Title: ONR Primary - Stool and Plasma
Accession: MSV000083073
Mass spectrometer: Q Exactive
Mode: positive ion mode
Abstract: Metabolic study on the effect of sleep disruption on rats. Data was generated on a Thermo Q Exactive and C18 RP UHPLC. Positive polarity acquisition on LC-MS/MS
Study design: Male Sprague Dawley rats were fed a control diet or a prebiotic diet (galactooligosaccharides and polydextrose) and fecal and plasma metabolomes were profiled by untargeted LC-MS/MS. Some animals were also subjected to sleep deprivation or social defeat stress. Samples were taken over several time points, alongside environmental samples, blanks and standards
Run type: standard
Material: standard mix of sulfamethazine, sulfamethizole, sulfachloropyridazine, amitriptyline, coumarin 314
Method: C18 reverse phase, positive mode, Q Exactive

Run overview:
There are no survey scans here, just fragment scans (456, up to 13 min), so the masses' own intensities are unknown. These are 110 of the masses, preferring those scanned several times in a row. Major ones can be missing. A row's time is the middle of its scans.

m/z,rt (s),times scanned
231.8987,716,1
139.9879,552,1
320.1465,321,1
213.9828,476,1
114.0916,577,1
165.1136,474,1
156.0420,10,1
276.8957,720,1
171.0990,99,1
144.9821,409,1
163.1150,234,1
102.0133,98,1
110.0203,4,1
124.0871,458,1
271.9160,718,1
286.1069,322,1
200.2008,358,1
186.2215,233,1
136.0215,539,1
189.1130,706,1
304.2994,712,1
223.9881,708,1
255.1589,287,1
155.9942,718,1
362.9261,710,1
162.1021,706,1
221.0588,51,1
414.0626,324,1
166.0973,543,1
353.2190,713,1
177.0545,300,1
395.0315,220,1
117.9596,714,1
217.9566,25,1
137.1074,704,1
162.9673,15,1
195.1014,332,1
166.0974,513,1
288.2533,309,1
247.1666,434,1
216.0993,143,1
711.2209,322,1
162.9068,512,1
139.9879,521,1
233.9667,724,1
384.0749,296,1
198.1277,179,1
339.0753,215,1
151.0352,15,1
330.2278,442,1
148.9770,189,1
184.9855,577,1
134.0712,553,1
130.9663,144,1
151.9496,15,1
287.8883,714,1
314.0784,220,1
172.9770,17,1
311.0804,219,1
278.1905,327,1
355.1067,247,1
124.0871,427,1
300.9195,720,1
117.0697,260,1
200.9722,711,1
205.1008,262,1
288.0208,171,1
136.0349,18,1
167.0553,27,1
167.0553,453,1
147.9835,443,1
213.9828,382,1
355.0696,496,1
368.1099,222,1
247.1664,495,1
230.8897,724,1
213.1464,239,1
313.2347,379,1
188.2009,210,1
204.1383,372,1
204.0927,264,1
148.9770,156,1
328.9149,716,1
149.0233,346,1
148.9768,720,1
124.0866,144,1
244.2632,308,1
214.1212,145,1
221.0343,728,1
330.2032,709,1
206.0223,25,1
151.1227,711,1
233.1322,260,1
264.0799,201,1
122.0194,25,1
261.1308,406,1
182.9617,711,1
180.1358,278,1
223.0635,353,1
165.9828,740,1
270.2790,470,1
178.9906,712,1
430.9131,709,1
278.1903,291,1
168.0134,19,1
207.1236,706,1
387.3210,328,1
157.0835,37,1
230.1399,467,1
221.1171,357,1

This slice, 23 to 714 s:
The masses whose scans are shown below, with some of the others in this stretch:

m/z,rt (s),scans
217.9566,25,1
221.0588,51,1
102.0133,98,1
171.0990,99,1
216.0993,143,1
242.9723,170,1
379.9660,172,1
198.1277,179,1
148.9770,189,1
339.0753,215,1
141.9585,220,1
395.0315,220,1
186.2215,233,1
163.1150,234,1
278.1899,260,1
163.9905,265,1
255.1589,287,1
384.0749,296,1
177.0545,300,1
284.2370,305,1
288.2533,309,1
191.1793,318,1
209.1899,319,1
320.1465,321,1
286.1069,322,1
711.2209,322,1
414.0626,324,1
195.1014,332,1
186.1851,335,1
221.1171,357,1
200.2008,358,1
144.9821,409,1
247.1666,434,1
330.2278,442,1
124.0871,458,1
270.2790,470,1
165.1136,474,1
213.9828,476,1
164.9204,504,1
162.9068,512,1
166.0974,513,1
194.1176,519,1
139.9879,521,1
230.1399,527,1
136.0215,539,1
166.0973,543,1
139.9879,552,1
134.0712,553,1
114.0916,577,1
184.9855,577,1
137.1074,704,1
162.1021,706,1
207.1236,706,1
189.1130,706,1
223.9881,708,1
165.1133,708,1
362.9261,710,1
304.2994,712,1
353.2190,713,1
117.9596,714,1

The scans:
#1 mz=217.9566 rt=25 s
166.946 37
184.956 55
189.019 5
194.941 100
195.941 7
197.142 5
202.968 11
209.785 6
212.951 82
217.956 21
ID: Likely inorganic or metal-containing ion.

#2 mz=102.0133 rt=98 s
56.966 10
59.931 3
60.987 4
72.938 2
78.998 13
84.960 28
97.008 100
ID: Likely inorganic or metal-containing ion.

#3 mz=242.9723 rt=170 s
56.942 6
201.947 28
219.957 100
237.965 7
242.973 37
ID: Likely inorganic or metal-containing ion.

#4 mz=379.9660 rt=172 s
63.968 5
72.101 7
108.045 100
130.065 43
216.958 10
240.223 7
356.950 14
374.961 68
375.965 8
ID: Unassigned.

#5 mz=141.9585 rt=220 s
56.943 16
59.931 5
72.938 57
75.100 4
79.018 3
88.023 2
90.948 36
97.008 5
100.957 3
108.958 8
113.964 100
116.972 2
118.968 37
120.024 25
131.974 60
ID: Likely inorganic or metal-containing ion.

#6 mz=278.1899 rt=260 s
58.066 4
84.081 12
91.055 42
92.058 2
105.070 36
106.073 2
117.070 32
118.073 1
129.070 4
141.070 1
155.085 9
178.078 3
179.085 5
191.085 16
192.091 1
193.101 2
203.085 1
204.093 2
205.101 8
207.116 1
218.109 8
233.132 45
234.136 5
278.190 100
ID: Amitriptyline, C20H23N, [M+H]+, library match (level 2). SMILES c1cccc2c1C(=CCCN(C)C)c1ccccc1CC2. Compound class: Benzenoids / Dibenzocycloheptenes.
Peak assignments: 58.066 = C3H8N+ dimethyliminium; 84.081 = C5H10N+; 91.055 = C7H7+ benzyl/tropylium; 105.070 = C8H9+; 117.070 = C9H9+; 129.070 = C10H9+; 141.070 = C11H9+; 155.085 = C12H11+; 179.085 = C14H11+ (loss of C6H13N); 191.085 = C15H11+ (loss of C5H13N); 193.101 = C15H13+ (loss of C5H11N); 205.101 = C16H13+ (loss of C4H11N); 218.109 = C17H14+•; 233.132 = C18H17+ (loss of C2H7N); 278.190 = precursor

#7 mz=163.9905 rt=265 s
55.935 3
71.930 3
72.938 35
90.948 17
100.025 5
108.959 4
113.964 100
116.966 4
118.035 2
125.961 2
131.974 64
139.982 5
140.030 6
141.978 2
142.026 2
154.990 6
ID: Likely inorganic or metal-containing ion.

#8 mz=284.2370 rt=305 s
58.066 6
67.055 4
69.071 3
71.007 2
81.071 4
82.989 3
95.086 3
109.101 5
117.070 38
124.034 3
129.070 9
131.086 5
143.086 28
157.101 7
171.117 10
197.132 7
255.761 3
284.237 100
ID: Likely formula C20H29N ([M+H]+, ion C20H30N+).
Candidates for C20H29N [M+H]+, with the chance of each: CN(C)CCC=C1c2ccccc2CCC2CCCCC12 0.28; none of these 0.72
Peak assignments: 58.066 = C3H8N+; 67.055 = C5H7+; 81.071 = C6H9+; 95.086 = C7H11+; 109.101 = C8H13+; 117.070 = C9H9+; 129.070 = C10H9+; 131.086 = C10H11+; 143.086 = C11H11+; 157.101 = C12H13+; 171.117 = C13H15+; 284.237 = precursor

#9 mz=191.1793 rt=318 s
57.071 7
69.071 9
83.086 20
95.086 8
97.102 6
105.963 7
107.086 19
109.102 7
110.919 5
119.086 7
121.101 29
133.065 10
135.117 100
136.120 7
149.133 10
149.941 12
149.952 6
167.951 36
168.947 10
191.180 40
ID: Ion formula C14H23+; adduct and structure open.
Candidates for C14H24O [M+H-H2O]+, with the chance of each: CC(C)=CC1(O)C2(C)CCC(C2)C1(C)C 0.08; 2-methyl-4-(2,6,6-trimethylcyclohexen-1-yl)but-3-en-2-ol, CC1=C(C=CC(C)(C)O)C(C)(C)CCC1 0.04; 1,2,3,3,5,6-hexamethylbicyclo[2.2.2]oct-5-en-2-ol, CC1=C(C)C2(C)CCC1C(C)(C)C2(C)O 0.03; none of these 0.85
Peak assignments: 57.071 = C4H9+; 69.071 = C5H9+; 83.086 = C6H11+; 95.086 = C7H11+ (loss of C7H12); 97.102 = C7H13+ (loss of C7H10); 107.086 = C8H11+ (loss of C6H12); 109.102 = C8H13+ (loss of C6H10); 119.086 = C9H11+ (loss of C5H12); 121.101 = C9H13+ (loss of C5H10); 135.117 = C10H15+ (loss of C4H8); 149.133 = C11H17+ (loss of C3H6); 191.180 = precursor

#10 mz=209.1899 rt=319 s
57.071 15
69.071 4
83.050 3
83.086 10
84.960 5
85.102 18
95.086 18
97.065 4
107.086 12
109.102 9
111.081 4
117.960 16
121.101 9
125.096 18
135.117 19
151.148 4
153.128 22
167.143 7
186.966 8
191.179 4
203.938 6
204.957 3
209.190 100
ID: Ion formula C14H25O+; adduct and structure open.
Peak assignments: 57.071 = C4H9+; 69.071 = C5H9+; 83.050 = C5H7O+; 83.086 = C6H11+; 85.102 = C6H13+; 95.086 = C7H11+; 97.065 = C6H9O+; 107.086 = C8H11+; 109.102 = C8H13+; 111.081 = C7H11O+ (loss of C7H14); 121.101 = C9H13+ (loss of C5H12O); 125.096 = C8H13O+ (loss of C6H12); 135.117 = C10H15+ (loss of C4H10O); 151.148 = C11H19+ (loss of C3H6O); 153.128 = C10H17O+ (loss of C4H8); 167.143 = C11H19O+ (loss of C3H6); 191.179 = C14H23+ (loss of H2O); 209.190 = precursor

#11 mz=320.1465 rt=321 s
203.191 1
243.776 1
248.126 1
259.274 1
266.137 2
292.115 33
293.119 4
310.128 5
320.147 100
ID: Best ion formula, uncertain: C15H23NNaO5+.
Peak assignments: 266.137 = C12H21NNaO4+ (loss of C3H2O); 292.115 = C13H19NNaO5+ (loss of C2H4); 320.147 = precursor

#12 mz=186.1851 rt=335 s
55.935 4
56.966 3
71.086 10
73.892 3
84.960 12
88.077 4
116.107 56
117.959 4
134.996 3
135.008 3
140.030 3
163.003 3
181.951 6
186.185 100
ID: Likely formula C11H23NO ([M+H]+, ion C11H24NO+).
Candidates for C11H23NO [M+H]+, with the chance of each: CCC(C)CNC(=O)C(C)C(C)C (in silico) 0.20; 3-methyl-N-(2-methylbutyl)pentanamide, CCC(C)CNC(=O)CC(C)CC 0.05; N-[(2S)-2-methylbutyl]hexanamide, CCCCCC(=O)NCC(C)CC 0.05; N-pentylhexanamide, CCCCCNC(=O)CCCCC 0.03; none of these 0.67
Peak assignments: 71.086 = C5H11+; 88.077 = C4H10NO+ (loss of C7H14); 116.107 = C6H14NO+ (loss of C5H10); 186.185 = precursor

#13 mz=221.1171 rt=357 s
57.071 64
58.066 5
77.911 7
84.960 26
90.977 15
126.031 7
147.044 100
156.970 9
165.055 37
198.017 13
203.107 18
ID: Likely formula C13H16O3 ([M+H]+, ion C13H17O3+). Likely class: Cinnamic acids and derivatives.
Candidates for C13H16O3 [M+H]+, with the chance of each: 3-(3-tert-butyl-4-hydroxyphenyl)prop-2-enoic acid, CC(C)(C)c1cc(C=CC(=O)O)ccc1O 0.47; 3-(4-butoxyphenyl)prop-2-enoic acid, CCCCOc1ccc(C=CC(=O)O)cc1 0.06; 3-(5-tert-butyl-2-hydroxyphenyl)prop-2-enoic acid, CC(C)(C)c1ccc(O)c(C=CC(=O)O)c1 0.05; 3-[4-(2-methylpropoxy)phenyl]prop-2-enoic acid, CC(C)COc1ccc(C=CC(=O)O)cc1 0.04; none of these 0.38
Peak assignments: 57.071 = C4H9+; 147.044 = C9H7O2+ (loss of C4H10O); 165.055 = C9H9O3+ (loss of C4H8); 203.107 = C13H15O2+ (loss of H2O)

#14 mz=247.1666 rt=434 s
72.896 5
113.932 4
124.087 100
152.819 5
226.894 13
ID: Ion formula C12H19N6+; adduct and structure open. Another ion of the same compound would help confirm this.
Peak assignments: 124.087 = C6H10N3+

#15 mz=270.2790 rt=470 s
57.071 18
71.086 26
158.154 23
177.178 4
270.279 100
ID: Likely formula C17H35NO ([M+H]+, ion C17H36NO+).
Candidates for C17H35NO [M+H]+, with the chance of each: N,N-bis(2-ethylhexyl)formamide, CCCCC(CC)CN(C=O)CC(CC)CCCC 0.28; N,N-dioctylformamide, CCCCCCCCN(C=O)CCCCCCCC 0.06; N-octylnonanamide, CCCCCCCCNC(=O)CCCCCCCC 0.04; none of these 0.62
Peak assignments: 57.071 = C4H9+; 71.086 = C5H11+; 158.154 = C9H20NO+; 270.279 = precursor

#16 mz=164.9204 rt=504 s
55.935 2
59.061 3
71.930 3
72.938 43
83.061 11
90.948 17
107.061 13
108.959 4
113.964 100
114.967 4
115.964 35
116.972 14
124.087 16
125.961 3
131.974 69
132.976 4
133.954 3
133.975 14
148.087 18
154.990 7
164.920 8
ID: Not annotated.

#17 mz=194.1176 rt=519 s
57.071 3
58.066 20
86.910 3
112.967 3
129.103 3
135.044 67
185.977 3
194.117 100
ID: Likely formula C11H15NO2 ([M+H]+, ion C11H16NO2+).
Candidates for C11H15NO2 [M+H]+, with the chance of each: 1,3-Benzodioxolylbutanamine, CCC(N)Cc1ccc2c(c1)OCO2 0.11; 3-[[ethyl(methyl)amino]methyl]benzoic acid, CCN(C)Cc1cccc(C(=O)O)c1 0.04; CNC(C)Cc1cccc(C(=O)O)c1 (in silico) 0.04; none of these 0.81
Peak assignments: 58.066 = C3H8N+; 135.044 = C8H7O2+ (loss of C3H9N); 194.117 = precursor

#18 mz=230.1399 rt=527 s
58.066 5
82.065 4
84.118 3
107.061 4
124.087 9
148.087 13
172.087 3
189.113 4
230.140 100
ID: Ion formula C12H16N5+; adduct and structure open. Likely class: Diazines.
Peak assignments: 58.066 = C3H8N+; 82.065 = C5H8N+; 107.061 = C6H7N2+; 124.087 = C6H10N3+; 148.087 = C8H10N3+ (loss of C4H6N2); 172.087 = C10H10N3+ (loss of C2H6N2); 230.140 = precursor

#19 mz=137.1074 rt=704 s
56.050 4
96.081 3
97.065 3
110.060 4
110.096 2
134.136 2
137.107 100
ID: Ion formula C8H13N2+; adduct and structure open.
Peak assignments: 56.050 = C3H6N+ (loss of C5H7N); 96.081 = C6H10N+ (loss of C2H3N); 110.096 = C7H12N+ (loss of HCN); 137.107 = precursor

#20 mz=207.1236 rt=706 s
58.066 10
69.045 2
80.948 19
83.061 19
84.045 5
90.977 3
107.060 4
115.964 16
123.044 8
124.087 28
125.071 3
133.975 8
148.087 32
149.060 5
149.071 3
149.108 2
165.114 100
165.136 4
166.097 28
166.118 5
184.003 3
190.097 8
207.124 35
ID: Ion formula C10H15N4O+; adduct and structure open.
Peak assignments: 58.066 = C3H8N+; 83.061 = C4H7N2+; 84.045 = C4H6NO+; 107.060 = C6H7N2+; 124.087 = C6H10N3+ (loss of C4H5NO); 148.087 = C8H10N3+ (loss of C2H5NO); 165.114 = C8H13N4+ (loss of C2H2O); 166.097 = C8H12N3O+ (loss of C2H3N); 190.097 = C10H12N3O+ (loss of NH3); 207.124 = precursor

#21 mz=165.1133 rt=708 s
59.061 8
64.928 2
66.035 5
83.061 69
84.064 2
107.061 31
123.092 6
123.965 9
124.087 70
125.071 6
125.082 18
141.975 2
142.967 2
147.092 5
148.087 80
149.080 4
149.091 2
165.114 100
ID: Ion formula C8H13N4+; adduct and structure open.
Peak assignments: 59.061 = C2H7N2+; 66.035 = C4H4N+ (loss of C4H9N3); 83.061 = C4H7N2+ (loss of C4H6N2); 107.061 = C6H7N2+ (loss of C2H6N2); 123.092 = C7H11N2+ (loss of CH2N2); 124.087 = C6H10N3+ (loss of C2H3N); 125.082 = C5H9N4+ (loss of C3H4); 148.087 = C8H10N3+ (loss of NH3); 165.114 = precursor

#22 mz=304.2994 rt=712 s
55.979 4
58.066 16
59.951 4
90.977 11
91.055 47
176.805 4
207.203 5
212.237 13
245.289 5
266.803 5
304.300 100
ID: Ion formula C21H38N+; adduct and structure open. Likely class: Benzene and substituted derivatives. This scan alone may not settle the call.
Peak assignments: 58.066 = C3H8N+; 91.055 = C7H7+; 212.237 = C14H30N+ (loss of C7H8); 304.300 = precursor

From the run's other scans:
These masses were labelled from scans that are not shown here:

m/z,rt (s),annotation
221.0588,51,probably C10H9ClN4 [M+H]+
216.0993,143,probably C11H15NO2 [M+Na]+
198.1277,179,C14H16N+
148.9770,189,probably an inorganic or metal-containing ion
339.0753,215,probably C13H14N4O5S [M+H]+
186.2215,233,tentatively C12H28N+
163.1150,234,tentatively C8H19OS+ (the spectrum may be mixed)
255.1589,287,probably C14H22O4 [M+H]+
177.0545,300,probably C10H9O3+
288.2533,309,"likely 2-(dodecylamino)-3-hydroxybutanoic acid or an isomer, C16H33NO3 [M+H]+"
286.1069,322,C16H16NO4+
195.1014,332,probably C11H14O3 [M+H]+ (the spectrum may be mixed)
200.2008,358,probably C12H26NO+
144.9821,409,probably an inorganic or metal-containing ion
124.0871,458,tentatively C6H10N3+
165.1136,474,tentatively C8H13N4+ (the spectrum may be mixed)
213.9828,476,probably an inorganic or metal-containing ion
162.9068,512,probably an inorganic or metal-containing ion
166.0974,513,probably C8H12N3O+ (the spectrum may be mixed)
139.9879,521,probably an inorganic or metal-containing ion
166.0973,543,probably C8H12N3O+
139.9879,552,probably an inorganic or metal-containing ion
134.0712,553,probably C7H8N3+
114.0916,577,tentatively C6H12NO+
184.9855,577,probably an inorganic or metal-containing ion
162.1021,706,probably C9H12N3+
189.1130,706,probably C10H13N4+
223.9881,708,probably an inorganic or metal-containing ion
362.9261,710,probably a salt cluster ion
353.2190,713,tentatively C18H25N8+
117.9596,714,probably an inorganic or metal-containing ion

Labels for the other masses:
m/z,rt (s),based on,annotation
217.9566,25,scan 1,probably an inorganic or metal-containing ion
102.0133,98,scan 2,probably an inorganic or metal-containing ion
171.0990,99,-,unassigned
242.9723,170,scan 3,probably an inorganic or metal-containing ion
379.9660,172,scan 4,unassigned
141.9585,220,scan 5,probably an inorganic or metal-containing ion
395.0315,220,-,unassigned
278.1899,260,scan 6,"putatively Amitriptyline, C20H23N [M+H]+"
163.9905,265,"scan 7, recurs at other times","probably an inorganic or metal-containing ion (perhaps background, or a peak's tail)"
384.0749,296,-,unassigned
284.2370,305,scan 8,probably C20H29N [M+H]+
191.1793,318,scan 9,C14H23+
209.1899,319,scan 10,C14H25O+
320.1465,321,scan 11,tentatively C15H23NNaO5+
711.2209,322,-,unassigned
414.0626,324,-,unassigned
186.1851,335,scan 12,probably C11H23NO [M+H]+
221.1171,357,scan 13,probably C13H16O3 [M+H]+
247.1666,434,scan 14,probably C12H19N6+
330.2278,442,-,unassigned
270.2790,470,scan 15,probably C17H35NO [M+H]+
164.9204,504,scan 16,unassigned
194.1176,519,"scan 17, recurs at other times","probably C11H15NO2 [M+H]+ (perhaps background, or a peak's tail)"
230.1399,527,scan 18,C12H16N5+
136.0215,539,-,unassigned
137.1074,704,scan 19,C8H13N2+
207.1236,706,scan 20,C10H15N4O+
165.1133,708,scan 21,C8H13N4+
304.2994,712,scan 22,probably C21H38N+